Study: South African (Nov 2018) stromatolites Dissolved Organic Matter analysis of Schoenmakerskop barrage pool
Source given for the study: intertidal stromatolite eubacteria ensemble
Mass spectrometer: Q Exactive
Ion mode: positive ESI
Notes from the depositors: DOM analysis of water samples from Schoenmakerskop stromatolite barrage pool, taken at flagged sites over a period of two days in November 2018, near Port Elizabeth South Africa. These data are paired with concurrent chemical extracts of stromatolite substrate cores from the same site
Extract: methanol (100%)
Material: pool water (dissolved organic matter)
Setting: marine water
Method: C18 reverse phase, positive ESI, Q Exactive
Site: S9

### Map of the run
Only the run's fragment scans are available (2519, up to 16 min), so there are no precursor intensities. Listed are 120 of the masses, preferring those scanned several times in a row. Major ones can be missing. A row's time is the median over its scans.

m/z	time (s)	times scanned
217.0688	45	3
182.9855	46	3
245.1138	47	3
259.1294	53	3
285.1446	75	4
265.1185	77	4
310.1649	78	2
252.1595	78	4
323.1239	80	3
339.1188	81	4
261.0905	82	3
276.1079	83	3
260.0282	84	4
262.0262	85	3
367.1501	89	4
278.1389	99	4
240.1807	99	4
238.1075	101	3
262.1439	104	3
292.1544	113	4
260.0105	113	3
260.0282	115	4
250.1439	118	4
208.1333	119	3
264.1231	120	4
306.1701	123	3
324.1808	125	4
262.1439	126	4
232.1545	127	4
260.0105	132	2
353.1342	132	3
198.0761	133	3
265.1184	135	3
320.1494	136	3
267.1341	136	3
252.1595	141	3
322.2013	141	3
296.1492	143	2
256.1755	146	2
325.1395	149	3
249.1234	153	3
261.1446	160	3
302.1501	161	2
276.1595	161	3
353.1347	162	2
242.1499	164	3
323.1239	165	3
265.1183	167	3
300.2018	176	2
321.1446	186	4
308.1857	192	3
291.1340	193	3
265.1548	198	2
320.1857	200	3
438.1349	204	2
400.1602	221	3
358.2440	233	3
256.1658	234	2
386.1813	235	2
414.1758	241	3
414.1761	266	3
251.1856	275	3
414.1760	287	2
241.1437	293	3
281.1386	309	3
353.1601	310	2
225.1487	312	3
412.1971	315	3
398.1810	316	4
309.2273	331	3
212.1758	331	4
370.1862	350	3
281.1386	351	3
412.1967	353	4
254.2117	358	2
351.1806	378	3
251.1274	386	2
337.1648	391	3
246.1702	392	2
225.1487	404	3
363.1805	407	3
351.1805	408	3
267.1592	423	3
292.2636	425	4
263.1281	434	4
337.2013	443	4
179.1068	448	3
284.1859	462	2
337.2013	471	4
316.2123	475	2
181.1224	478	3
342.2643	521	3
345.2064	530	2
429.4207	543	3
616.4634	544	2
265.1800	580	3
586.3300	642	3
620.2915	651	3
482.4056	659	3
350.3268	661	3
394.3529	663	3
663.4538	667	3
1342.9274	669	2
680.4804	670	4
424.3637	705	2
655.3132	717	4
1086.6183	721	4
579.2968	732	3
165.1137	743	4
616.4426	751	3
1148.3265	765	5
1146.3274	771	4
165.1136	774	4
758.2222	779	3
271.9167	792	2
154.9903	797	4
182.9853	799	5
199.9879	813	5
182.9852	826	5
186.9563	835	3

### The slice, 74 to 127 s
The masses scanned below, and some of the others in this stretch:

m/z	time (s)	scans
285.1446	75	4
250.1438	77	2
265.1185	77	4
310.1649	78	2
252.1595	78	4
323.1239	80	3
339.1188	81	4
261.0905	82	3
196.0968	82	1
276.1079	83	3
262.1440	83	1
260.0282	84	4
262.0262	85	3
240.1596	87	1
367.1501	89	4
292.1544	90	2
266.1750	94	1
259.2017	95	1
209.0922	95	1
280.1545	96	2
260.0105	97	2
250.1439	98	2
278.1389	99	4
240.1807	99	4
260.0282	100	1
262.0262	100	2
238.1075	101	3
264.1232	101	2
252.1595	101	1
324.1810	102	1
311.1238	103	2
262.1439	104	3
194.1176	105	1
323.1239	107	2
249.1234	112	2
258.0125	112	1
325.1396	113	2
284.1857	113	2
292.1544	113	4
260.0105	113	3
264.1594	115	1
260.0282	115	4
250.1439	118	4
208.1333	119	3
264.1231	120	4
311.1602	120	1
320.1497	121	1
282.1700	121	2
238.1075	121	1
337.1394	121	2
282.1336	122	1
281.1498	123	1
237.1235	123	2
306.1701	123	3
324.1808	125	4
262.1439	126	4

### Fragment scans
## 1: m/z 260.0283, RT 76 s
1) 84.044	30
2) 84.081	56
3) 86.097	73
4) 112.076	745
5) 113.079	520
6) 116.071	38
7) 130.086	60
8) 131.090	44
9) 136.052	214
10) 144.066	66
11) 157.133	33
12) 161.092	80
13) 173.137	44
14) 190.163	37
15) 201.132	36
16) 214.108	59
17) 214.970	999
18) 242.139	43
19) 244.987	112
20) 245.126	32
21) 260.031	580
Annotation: Ion C10H15BrNO2+, likely [M+H]+ of C10H14BrNO2; structure open.
Chance of each structure for C10H14BrNO2 [M+H]+: CN(C)CCc1cc(O)c(O)c(Br)c1 (in silico) 0.07 | CN(C)CCc1cc(O)c(O)cc1Br (in silico) 0.04 | other 0.89
Fragment ions: 84.081 = C5H10N+ | 86.097 = C5H12N+ | 112.076 = C6H10NO+ | 130.086 = C6H12NO2+ | 136.052 = C8H8O2+• | 214.970 = C8H8BrO2+ (loss of C2H7N) | 260.031 = precursor

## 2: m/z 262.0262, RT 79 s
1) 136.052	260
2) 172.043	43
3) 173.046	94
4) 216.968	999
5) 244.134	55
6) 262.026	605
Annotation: Ranked ion formulas (unconfirmed): C13H9ClNO3+ 0.27. Neutral losses: C2H7N to 216.968.

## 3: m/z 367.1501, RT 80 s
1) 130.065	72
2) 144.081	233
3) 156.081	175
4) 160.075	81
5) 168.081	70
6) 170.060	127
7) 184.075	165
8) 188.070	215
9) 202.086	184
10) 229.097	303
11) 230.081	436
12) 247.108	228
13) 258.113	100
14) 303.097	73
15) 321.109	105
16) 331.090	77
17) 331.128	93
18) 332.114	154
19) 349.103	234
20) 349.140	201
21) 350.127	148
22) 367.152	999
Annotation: Neutral losses: H2O to 349.140, H2O + NH3 to 332.114, 2 H2O to 331.128, C2H6O to 321.109. Small ions: 168.081 C12H10N+, 160.075 C10H10NO+, 156.081 C11H10N+, 144.081 C10H10N+, 130.065 C9H8N+. Commonly read as 130.065 (indole methylene), though other structures fit.

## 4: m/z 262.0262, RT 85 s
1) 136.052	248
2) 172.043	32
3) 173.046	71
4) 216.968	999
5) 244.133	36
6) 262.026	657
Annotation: Ranked ion formulas (unconfirmed): C13H9ClNO3+ 0.34. Neutral losses: C2H7N to 216.968.

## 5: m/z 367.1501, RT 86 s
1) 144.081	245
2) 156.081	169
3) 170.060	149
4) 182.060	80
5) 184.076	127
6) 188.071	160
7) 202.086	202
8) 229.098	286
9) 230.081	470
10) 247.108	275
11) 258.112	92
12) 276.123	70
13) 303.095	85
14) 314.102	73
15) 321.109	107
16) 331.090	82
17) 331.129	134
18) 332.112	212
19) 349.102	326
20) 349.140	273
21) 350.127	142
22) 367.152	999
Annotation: Tentatively Tryptophan 2-C-mannoside, NC(Cc1c(C2OC(CO)C(O)C(O)C2O)[nH]c2ccccc12)C(=O)O (C17H22N2O7, [M+H]+).
Chance of each structure for C17H22N2O7 [M+H]+: Tryptophan 2-C-mannoside, NC(Cc1c(C2OC(CO)C(O)C(O)C2O)[nH]c2ccccc12)C(=O)O 0.58 | O=C(O)C1Cc2c([nH]c3ccccc23)C(C(O)C(O)C(O)C(O)CO)N1 0.10 | 1-beta-D-Glucopyranosyl-L-tryptophan, NC(Cc1cn(C2OC(CO)C(O)C(O)C2O)c2ccccc12)C(=O)O 0.06 | other 0.26
Fragment ions: 144.081 = C10H10N+ | 156.081 = C11H10N+ | 170.060 = C11H8NO+ | 182.060 = C12H8NO+ | 184.076 = C12H10NO+ | 188.071 = C11H10NO2+ | 202.086 = C12H12NO2+ | 229.098 = C13H13N2O2+ | 230.081 = C13H12NO3+ | 247.108 = C13H15N2O3+ | 258.112 = C15H16NO3+ | 276.123 = C15H18NO4+ (loss of C2H5NO3) | 314.102 = C17H16NO5+ (loss of 2 H2O + NH3) | 321.109 = C15H17N2O6+ (loss of C2H6O) | 331.129 = C17H19N2O5+ (loss of 2 H2O) | 332.112 = C17H18NO6+ (loss of H2O + NH3) | 349.140 = C17H21N2O6+ (loss of H2O) | 367.152 = precursor

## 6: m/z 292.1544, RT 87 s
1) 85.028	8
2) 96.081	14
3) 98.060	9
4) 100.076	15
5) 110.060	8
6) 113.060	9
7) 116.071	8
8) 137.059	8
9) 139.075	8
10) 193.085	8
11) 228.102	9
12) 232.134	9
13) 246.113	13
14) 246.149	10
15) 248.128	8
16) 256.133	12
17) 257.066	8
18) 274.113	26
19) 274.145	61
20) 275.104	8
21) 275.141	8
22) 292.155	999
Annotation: Ion formula C16H22NO4+; adduct and structure open.
Fragment ions: 85.028 = C4H5O2+ | 96.081 = C6H10N+ | 98.060 = C5H8NO+ | 100.076 = C5H10NO+ | 110.060 = C6H8NO+ | 113.060 = C6H9O2+ | 116.071 = C5H10NO2+ | 137.059 = C8H9O2+ | 139.075 = C8H11O2+ | 193.085 = C11H13O3+ (loss of C5H9NO) | 228.102 = C14H14NO2+ | 232.134 = C14H18NO2+ (loss of C2H4O2) | 246.113 = C14H16NO3+ (loss of C2H6O) | 246.149 = C15H20NO2+ (loss of CH2O2) | 248.128 = C14H18NO3+ (loss of C2H4O) | 256.133 = C16H18NO2+ (loss of 2 H2O) | 292.155 = precursor

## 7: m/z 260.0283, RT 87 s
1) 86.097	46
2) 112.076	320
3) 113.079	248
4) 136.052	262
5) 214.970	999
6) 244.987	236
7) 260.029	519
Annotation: Ion C10H15BrNO2+, likely [M+H]+ of C10H14BrNO2; structure open.
Chance of each structure for C10H14BrNO2 [M+H]+: CN(C)CCc1cc(O)c(O)c(Br)c1 (in silico) 0.07 | CN(C)CCc1cc(O)c(O)cc1Br (in silico) 0.04 | other 0.89
Fragment ions: 86.097 = C5H12N+ | 112.076 = C6H10NO+ | 136.052 = C8H8O2+• | 214.970 = C8H8BrO2+ (loss of C2H7N) | 260.029 = precursor

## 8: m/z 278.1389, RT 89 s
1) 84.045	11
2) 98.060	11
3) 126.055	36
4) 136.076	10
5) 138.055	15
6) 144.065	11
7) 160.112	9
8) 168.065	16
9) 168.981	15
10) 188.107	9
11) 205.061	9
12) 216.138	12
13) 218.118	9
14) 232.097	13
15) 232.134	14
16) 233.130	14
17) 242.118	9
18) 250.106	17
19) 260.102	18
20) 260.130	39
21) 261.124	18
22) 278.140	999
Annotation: Ion formula probably C15H20NO4+.
Fragment ions: 84.045 = C4H6NO+ | 98.060 = C5H8NO+ | 126.055 = C6H8NO2+ | 136.076 = C8H10NO+ | 138.055 = C7H8NO2+ | 144.065 = C6H10NO3+ | 160.112 = C11H14N+ | 168.065 = C8H10NO3+ | 188.107 = C12H14NO+ (loss of C3H6O3) | 216.138 = C14H18NO+ (loss of CH2O3) | 218.118 = C13H16NO2+ (loss of C2H4O2) | 232.097 = C13H14NO3+ (loss of C2H6O) | 232.134 = C14H18NO2+ (loss of CH2O2) | 242.118 = C15H16NO2+ (loss of 2 H2O) | 278.140 = precursor

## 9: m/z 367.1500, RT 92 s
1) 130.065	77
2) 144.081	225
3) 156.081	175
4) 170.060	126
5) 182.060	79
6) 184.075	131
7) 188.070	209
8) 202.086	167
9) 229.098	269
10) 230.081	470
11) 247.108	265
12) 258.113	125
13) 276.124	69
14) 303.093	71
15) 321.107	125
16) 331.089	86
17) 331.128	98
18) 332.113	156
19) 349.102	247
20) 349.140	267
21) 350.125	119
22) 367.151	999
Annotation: Tentatively Tryptophan 2-C-mannoside, NC(Cc1c(C2OC(CO)C(O)C(O)C2O)[nH]c2ccccc12)C(=O)O (C17H22N2O7, [M+H]+).
Chance of each structure for C17H22N2O7 [M+H]+: Tryptophan 2-C-mannoside, NC(Cc1c(C2OC(CO)C(O)C(O)C2O)[nH]c2ccccc12)C(=O)O 0.58 | O=C(O)C1Cc2c([nH]c3ccccc23)C(C(O)C(O)C(O)C(O)CO)N1 0.10 | 1-beta-D-Glucopyranosyl-L-tryptophan, NC(Cc1cn(C2OC(CO)C(O)C(O)C2O)c2ccccc12)C(=O)O 0.06 | other 0.26
Fragment ions: 130.065 = C9H8N+ | 144.081 = C10H10N+ | 156.081 = C11H10N+ | 170.060 = C11H8NO+ | 182.060 = C12H8NO+ | 184.075 = C12H10NO+ | 188.070 = C11H10NO2+ | 202.086 = C12H12NO2+ | 229.098 = C13H13N2O2+ | 230.081 = C13H12NO3+ | 247.108 = C13H15N2O3+ | 258.113 = C15H16NO3+ | 276.124 = C15H18NO4+ (loss of C2H5NO3) | 321.107 = C15H17N2O6+ (loss of C2H6O) | 332.113 = C17H18NO6+ (loss of H2O + NH3) | 349.140 = C17H21N2O6+ (loss of H2O) | 367.151 = precursor

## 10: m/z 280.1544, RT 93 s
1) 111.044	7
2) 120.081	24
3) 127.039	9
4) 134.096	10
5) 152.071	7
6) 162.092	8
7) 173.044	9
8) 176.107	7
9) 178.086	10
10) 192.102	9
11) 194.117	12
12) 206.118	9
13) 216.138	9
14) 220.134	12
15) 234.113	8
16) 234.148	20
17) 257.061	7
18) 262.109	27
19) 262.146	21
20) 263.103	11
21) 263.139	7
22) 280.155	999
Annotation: Ion formula C15H22NO4+; adduct and structure open.
Fragment ions: 111.044 = C6H7O2+ | 120.081 = C8H10N+ | 127.039 = C6H7O3+ | 134.096 = C9H12N+ | 152.071 = C8H10NO2+ | 162.092 = C10H12NO+ | 176.107 = C11H14NO+ | 178.086 = C10H12NO2+ | 192.102 = C11H14NO2+ (loss of C4H8O2) | 194.117 = C11H16NO2+ (loss of C4H6O2) | 206.118 = C12H16NO2+ (loss of C3H6O2) | 216.138 = C14H18NO+ (loss of CH2O2 + H2O) | 220.134 = C13H18NO2+ (loss of C2H4O2) | 234.113 = C13H16NO3+ (loss of C2H6O) | 234.148 = C14H20NO2+ (loss of CH2O2) | 280.155 = precursor

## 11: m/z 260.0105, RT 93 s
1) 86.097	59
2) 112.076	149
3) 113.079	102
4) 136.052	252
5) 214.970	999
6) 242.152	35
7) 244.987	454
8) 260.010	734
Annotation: Unknown.

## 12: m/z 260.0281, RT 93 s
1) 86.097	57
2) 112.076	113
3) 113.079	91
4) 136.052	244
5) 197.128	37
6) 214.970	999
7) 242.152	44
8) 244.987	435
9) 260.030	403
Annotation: Ion C10H15BrNO2+, likely [M+H]+ of C10H14BrNO2; structure open.
Chance of each structure for C10H14BrNO2 [M+H]+: CN(C)CCc1cc(O)c(O)c(Br)c1 (in silico) 0.07 | CN(C)CCc1cc(O)c(O)cc1Br (in silico) 0.03 | other 0.90
Fragment ions: 86.097 = C5H12N+ | 112.076 = C6H10NO+ | 136.052 = C8H8O2+• | 214.970 = C8H8BrO2+ (loss of C2H7N) | 260.030 = precursor

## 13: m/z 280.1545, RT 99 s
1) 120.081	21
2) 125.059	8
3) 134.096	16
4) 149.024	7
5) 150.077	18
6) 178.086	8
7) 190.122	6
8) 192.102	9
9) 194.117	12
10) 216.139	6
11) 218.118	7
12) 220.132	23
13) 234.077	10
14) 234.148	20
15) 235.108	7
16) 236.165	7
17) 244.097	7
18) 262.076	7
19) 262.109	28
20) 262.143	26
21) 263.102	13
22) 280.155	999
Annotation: Ion formula C15H22NO4+; adduct and structure open.
Fragment ions: 120.081 = C8H10N+ | 125.059 = C7H9O2+ | 134.096 = C9H12N+ | 149.024 = C8H5O3+ | 178.086 = C10H12NO2+ | 190.122 = C12H16NO+ (loss of C3H6O3) | 192.102 = C11H14NO2+ (loss of C4H8O2) | 194.117 = C11H16NO2+ (loss of C4H6O2) | 216.139 = C14H18NO+ (loss of CH2O2 + H2O) | 218.118 = C13H16NO2+ (loss of C2H6O2) | 234.148 = C14H20NO2+ (loss of CH2O2) | 236.165 = C14H22NO2+ (loss of CO2) | 262.143 = C15H20NO3+ (loss of H2O) | 280.155 = precursor

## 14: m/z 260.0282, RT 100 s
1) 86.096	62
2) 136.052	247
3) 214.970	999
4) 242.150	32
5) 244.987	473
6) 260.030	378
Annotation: Ion formula probably C10H15BrNO2+.
Fragment ions: 86.096 = C5H12N+ | 136.052 = C8H8O2+• | 214.970 = C8H8BrO2+ (loss of C2H7N) | 260.030 = precursor

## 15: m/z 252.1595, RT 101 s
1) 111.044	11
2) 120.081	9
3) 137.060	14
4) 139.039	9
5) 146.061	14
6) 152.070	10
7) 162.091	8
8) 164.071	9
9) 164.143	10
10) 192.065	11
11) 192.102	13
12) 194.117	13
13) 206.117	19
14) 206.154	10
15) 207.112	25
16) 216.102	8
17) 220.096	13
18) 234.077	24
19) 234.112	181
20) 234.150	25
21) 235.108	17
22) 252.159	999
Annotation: Ion formula probably C14H22NO3+.

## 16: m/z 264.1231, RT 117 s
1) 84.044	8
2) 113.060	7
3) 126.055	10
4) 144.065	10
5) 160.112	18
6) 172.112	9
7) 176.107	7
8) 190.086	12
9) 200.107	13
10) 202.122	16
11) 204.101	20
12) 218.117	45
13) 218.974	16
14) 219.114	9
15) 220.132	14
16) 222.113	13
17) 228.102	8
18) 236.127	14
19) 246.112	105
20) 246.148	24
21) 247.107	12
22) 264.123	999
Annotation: Ion formula C14H18NO4+; adduct and structure open.
Fragment ions: 84.044 = C4H6NO+ | 113.060 = C6H9O2+ | 126.055 = C6H8NO2+ | 144.065 = C6H10NO3+ | 160.112 = C11H14N+ | 172.112 = C12H14N+ (loss of C2H4O4) | 176.107 = C11H14NO+ (loss of C3H4O3) | 190.086 = C11H12NO2+ (loss of C3H6O2) | 200.107 = C13H14NO+ (loss of CH2O2 + H2O) | 202.122 = C13H16NO+ (loss of CH2O3) | 204.101 = C12H14NO2+ (loss of C2H4O2) | 218.117 = C13H16NO2+ (loss of CH2O2) | 220.132 = C13H18NO2+ (loss of CO2) | 222.113 = C12H16NO3+ (loss of C2H2O) | 228.102 = C14H14NO2+ (loss of 2 H2O) | 246.112 = C14H16NO3+ (loss of H2O) | 264.123 = precursor

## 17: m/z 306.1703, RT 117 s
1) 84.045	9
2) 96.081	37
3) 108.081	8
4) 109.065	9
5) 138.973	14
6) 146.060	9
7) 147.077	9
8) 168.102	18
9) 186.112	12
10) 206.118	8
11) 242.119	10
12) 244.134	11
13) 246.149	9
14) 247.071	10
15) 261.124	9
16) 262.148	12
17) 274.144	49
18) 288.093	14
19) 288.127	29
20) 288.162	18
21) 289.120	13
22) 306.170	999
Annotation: Ion formula C17H24NO4+; adduct and structure open.
Fragment ions: 84.045 = C4H6NO+ | 96.081 = C6H10N+ | 108.081 = C7H10N+ | 109.065 = C7H9O+ | 146.060 = C9H8NO+ | 168.102 = C9H14NO2+ | 186.112 = C9H16NO3+ | 206.118 = C12H16NO2+ | 244.134 = C15H18NO2+ (loss of C2H6O2) | 246.149 = C15H20NO2+ (loss of C2H4O2) | 274.144 = C16H20NO3+ (loss of CH4O) | 306.170 = precursor

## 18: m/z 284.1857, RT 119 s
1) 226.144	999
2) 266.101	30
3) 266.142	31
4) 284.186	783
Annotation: Ion formula C15H26NO4+; adduct and structure open.
Fragment ions: 226.144 = C12H20NO3+ (loss of C3H6O) | 284.186 = precursor

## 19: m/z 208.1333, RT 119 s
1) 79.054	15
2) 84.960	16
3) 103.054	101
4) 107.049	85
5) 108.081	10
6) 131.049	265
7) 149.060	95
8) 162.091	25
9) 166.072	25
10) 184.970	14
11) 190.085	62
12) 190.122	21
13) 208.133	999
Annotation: Ion formula C12H18NO2+; adduct and structure open.
Fragment ions: 79.054 = C6H7+ | 103.054 = C8H7+ | 107.049 = C7H7O+ | 131.049 = C9H7O+ | 149.060 = C9H9O2+ (loss of C3H9N) | 162.091 = C10H12NO+ (loss of C2H6O) | 190.122 = C12H16NO+ (loss of H2O) | 208.133 = precursor

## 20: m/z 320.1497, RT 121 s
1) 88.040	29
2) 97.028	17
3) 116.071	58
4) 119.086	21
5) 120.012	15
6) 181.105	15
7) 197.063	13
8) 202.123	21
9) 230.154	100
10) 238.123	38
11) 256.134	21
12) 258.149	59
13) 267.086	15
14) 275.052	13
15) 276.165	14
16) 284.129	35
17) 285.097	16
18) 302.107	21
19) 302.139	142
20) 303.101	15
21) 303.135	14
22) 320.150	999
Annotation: Ion C17H22NO5+, likely [M+H]+ of C17H21NO5; structure open.
Fragment ions: 88.040 = C3H6NO2+ | 97.028 = C5H5O2+ | 116.071 = C5H10NO2+ | 119.086 = C9H11+ | 202.123 = C13H16NO+ | 230.154 = C15H20NO+ (loss of C2H2O4) | 238.123 = C16H16NO+ | 256.134 = C16H18NO2+ (loss of CH2O2 + H2O) | 258.149 = C16H20NO2+ (loss of CH2O3) | 284.129 = C17H18NO3+ (loss of 2 H2O) | 302.139 = C17H20NO4+ (loss of H2O) | 320.150 = precursor

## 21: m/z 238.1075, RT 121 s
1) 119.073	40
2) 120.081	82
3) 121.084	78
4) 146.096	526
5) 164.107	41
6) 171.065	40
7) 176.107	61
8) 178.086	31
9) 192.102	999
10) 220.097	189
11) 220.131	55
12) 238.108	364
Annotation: Ion C12H16NO4+, likely [M+H]+ of C12H15NO4; structure open. Class: Carboxylic acids and derivatives.
Fragment ions: 120.081 = C8H10N+ | 146.096 = C10H12N+ (loss of C2H4O4) | 164.107 = C10H14NO+ (loss of C2H2O3) | 171.065 = C8H11O4+ (loss of C4H5N) | 176.107 = C11H14NO+ (loss of CH2O3) | 192.102 = C11H14NO2+ (loss of CH2O2) | 220.097 = C12H14NO3+ (loss of H2O) | 238.108 = precursor

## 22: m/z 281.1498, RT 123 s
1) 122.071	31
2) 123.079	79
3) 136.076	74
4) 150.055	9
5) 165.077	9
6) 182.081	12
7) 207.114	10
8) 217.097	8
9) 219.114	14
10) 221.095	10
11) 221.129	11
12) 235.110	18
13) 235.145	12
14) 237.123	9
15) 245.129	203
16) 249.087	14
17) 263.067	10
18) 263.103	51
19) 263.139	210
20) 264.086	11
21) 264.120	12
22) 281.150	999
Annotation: Ion formula C14H21N2O4+; adduct and structure open.
Fragment ions: 136.076 = C8H10NO+ | 150.055 = C8H8NO2+ | 182.081 = C9H12NO3+ (loss of C5H9NO) | 207.114 = C11H15N2O2+ (loss of C3H6O2) | 221.129 = C12H17N2O2+ (loss of C2H4O2) | 235.145 = C13H19N2O2+ (loss of CH2O2) | 237.123 = C12H17N2O3+ (loss of C2H4O) | 245.129 = C14H17N2O2+ (loss of 2 H2O) | 263.139 = C14H19N2O3+ (loss of H2O) | 281.150 = precursor

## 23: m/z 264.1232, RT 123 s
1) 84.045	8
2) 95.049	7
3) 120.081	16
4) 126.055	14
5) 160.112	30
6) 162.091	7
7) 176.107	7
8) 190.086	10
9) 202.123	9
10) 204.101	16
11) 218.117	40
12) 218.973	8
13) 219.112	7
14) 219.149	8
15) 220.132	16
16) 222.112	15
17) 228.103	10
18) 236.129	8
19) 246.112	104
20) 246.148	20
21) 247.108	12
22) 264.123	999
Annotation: Ion formula C14H18NO4+; adduct and structure open.
Fragment ions: 84.045 = C4H6NO+ | 95.049 = C6H7O+ | 120.081 = C8H10N+ | 126.055 = C6H8NO2+ | 160.112 = C11H14N+ | 162.091 = C10H12NO+ | 176.107 = C11H14NO+ (loss of C3H4O3) | 190.086 = C11H12NO2+ (loss of C3H6O2) | 202.123 = C13H16NO+ (loss of CH2O3) | 204.101 = C12H14NO2+ (loss of C2H4O2) | 218.117 = C13H16NO2+ (loss of CH2O2) | 222.112 = C12H16NO3+ (loss of C2H2O) | 228.103 = C14H14NO2+ (loss of 2 H2O) | 236.129 = C13H18NO3+ (loss of CO) | 246.112 = C14H16NO3+ (loss of H2O) | 264.123 = precursor

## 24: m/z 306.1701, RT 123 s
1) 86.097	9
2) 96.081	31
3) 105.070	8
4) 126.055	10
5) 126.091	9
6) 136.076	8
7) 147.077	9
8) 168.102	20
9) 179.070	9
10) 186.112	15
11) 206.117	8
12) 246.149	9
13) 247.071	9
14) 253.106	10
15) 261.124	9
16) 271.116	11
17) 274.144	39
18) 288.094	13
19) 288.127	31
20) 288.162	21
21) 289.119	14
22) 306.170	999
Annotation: Ion formula C17H24NO4+; adduct and structure open.
Fragment ions: 86.097 = C5H12N+ | 96.081 = C6H10N+ | 105.070 = C8H9+ | 126.055 = C6H8NO2+ | 126.091 = C7H12NO+ | 136.076 = C8H10NO+ | 168.102 = C9H14NO2+ | 179.070 = C10H11O3+ | 186.112 = C9H16NO3+ | 206.117 = C12H16NO2+ | 246.149 = C15H20NO2+ (loss of C2H4O2) | 274.144 = C16H20NO3+ (loss of CH4O) | 306.170 = precursor

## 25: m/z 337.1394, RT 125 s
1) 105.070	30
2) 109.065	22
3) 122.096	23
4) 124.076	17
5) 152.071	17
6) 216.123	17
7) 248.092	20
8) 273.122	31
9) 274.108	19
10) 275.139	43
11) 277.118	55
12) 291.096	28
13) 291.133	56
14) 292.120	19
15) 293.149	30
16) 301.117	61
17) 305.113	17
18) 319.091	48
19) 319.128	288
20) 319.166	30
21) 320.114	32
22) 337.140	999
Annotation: Ion formula probably C16H21N2O6+.
Fragment ions: 105.070 = C8H9+ | 109.065 = C7H9O+ | 122.096 = C8H12N+ | 124.076 = C7H10NO+ | 152.071 = C8H10NO2+ | 216.123 = C10H18NO4+ | 248.092 = C13H14NO4+ (loss of C3H7NO2) | 273.122 = C12H19NO6+• | 274.108 = C15H16NO4+ (loss of CH5NO2) | 275.139 = C15H19N2O3+ (loss of CH2O3) | 277.118 = C14H17N2O4+ (loss of C2H4O2) | 291.133 = C15H19N2O4+ (loss of CH2O2) | 293.149 = C15H21N2O4+ (loss of CO2) | 301.117 = C16H17N2O4+ (loss of 2 H2O) | 305.113 = C15H17N2O5+ (loss of CH4O) | 319.128 = C16H19N2O5+ (loss of H2O) | 320.114 = C16H18NO6+ (loss of NH3) | 337.140 = precursor

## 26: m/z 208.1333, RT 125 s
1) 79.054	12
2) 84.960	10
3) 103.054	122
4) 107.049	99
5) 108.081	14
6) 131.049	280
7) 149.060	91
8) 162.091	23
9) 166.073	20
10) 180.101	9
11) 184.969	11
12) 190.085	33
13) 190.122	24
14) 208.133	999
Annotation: Ion formula C12H18NO2+; adduct and structure open.
Fragment ions: 79.054 = C6H7+ | 103.054 = C8H7+ | 107.049 = C7H7O+ | 108.081 = C7H10N+ | 131.049 = C9H7O+ | 149.060 = C9H9O2+ (loss of C3H9N) | 162.091 = C10H12NO+ (loss of C2H6O) | 208.133 = precursor

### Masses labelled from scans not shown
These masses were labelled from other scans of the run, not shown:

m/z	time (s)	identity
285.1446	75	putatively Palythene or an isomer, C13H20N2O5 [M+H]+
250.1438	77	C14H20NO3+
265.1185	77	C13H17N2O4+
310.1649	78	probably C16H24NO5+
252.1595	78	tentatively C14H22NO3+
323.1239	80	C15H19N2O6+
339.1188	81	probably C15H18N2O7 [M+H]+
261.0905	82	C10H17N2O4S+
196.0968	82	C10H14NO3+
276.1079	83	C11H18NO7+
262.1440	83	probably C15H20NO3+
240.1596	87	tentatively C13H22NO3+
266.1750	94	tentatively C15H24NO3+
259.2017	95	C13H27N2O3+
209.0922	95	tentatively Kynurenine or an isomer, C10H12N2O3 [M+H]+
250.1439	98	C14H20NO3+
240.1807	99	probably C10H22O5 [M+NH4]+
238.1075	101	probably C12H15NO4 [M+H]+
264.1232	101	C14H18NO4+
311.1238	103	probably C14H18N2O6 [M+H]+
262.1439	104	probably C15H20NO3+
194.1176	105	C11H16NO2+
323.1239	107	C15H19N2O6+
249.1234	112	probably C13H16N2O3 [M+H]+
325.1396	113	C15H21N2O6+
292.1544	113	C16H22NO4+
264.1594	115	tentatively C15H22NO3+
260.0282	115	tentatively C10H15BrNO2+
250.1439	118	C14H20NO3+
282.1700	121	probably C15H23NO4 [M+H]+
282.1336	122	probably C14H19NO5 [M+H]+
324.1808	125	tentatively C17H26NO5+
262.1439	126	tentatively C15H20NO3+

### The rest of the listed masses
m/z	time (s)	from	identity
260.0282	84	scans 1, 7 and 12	probably C10H14BrNO2 [M+H]+
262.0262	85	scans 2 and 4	unknown
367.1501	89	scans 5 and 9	tentatively Tryptophan 2-C-mannoside, C17H22N2O7 [M+H]+
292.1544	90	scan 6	C16H22NO4+
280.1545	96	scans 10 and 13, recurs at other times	C15H22NO4+ (perhaps background, or a peak's tail)
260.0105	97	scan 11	unknown
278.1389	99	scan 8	tentatively C15H20NO4+
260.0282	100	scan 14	tentatively C10H15BrNO2+
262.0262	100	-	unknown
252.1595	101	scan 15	tentatively C14H22NO3+
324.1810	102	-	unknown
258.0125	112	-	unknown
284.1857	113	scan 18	C15H26NO4+
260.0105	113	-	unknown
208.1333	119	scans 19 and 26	C12H18NO2+
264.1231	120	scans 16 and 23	C14H18NO4+
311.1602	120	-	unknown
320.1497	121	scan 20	probably C17H21NO5 [M+H]+
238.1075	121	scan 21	probably C12H15NO4 [M+H]+
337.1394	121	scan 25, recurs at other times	tentatively C16H21N2O6+ (perhaps background, or a peak's tail)
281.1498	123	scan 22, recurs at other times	C14H21N2O4+ (perhaps background, or a peak's tail)
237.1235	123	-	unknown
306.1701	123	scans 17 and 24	C17H24NO4+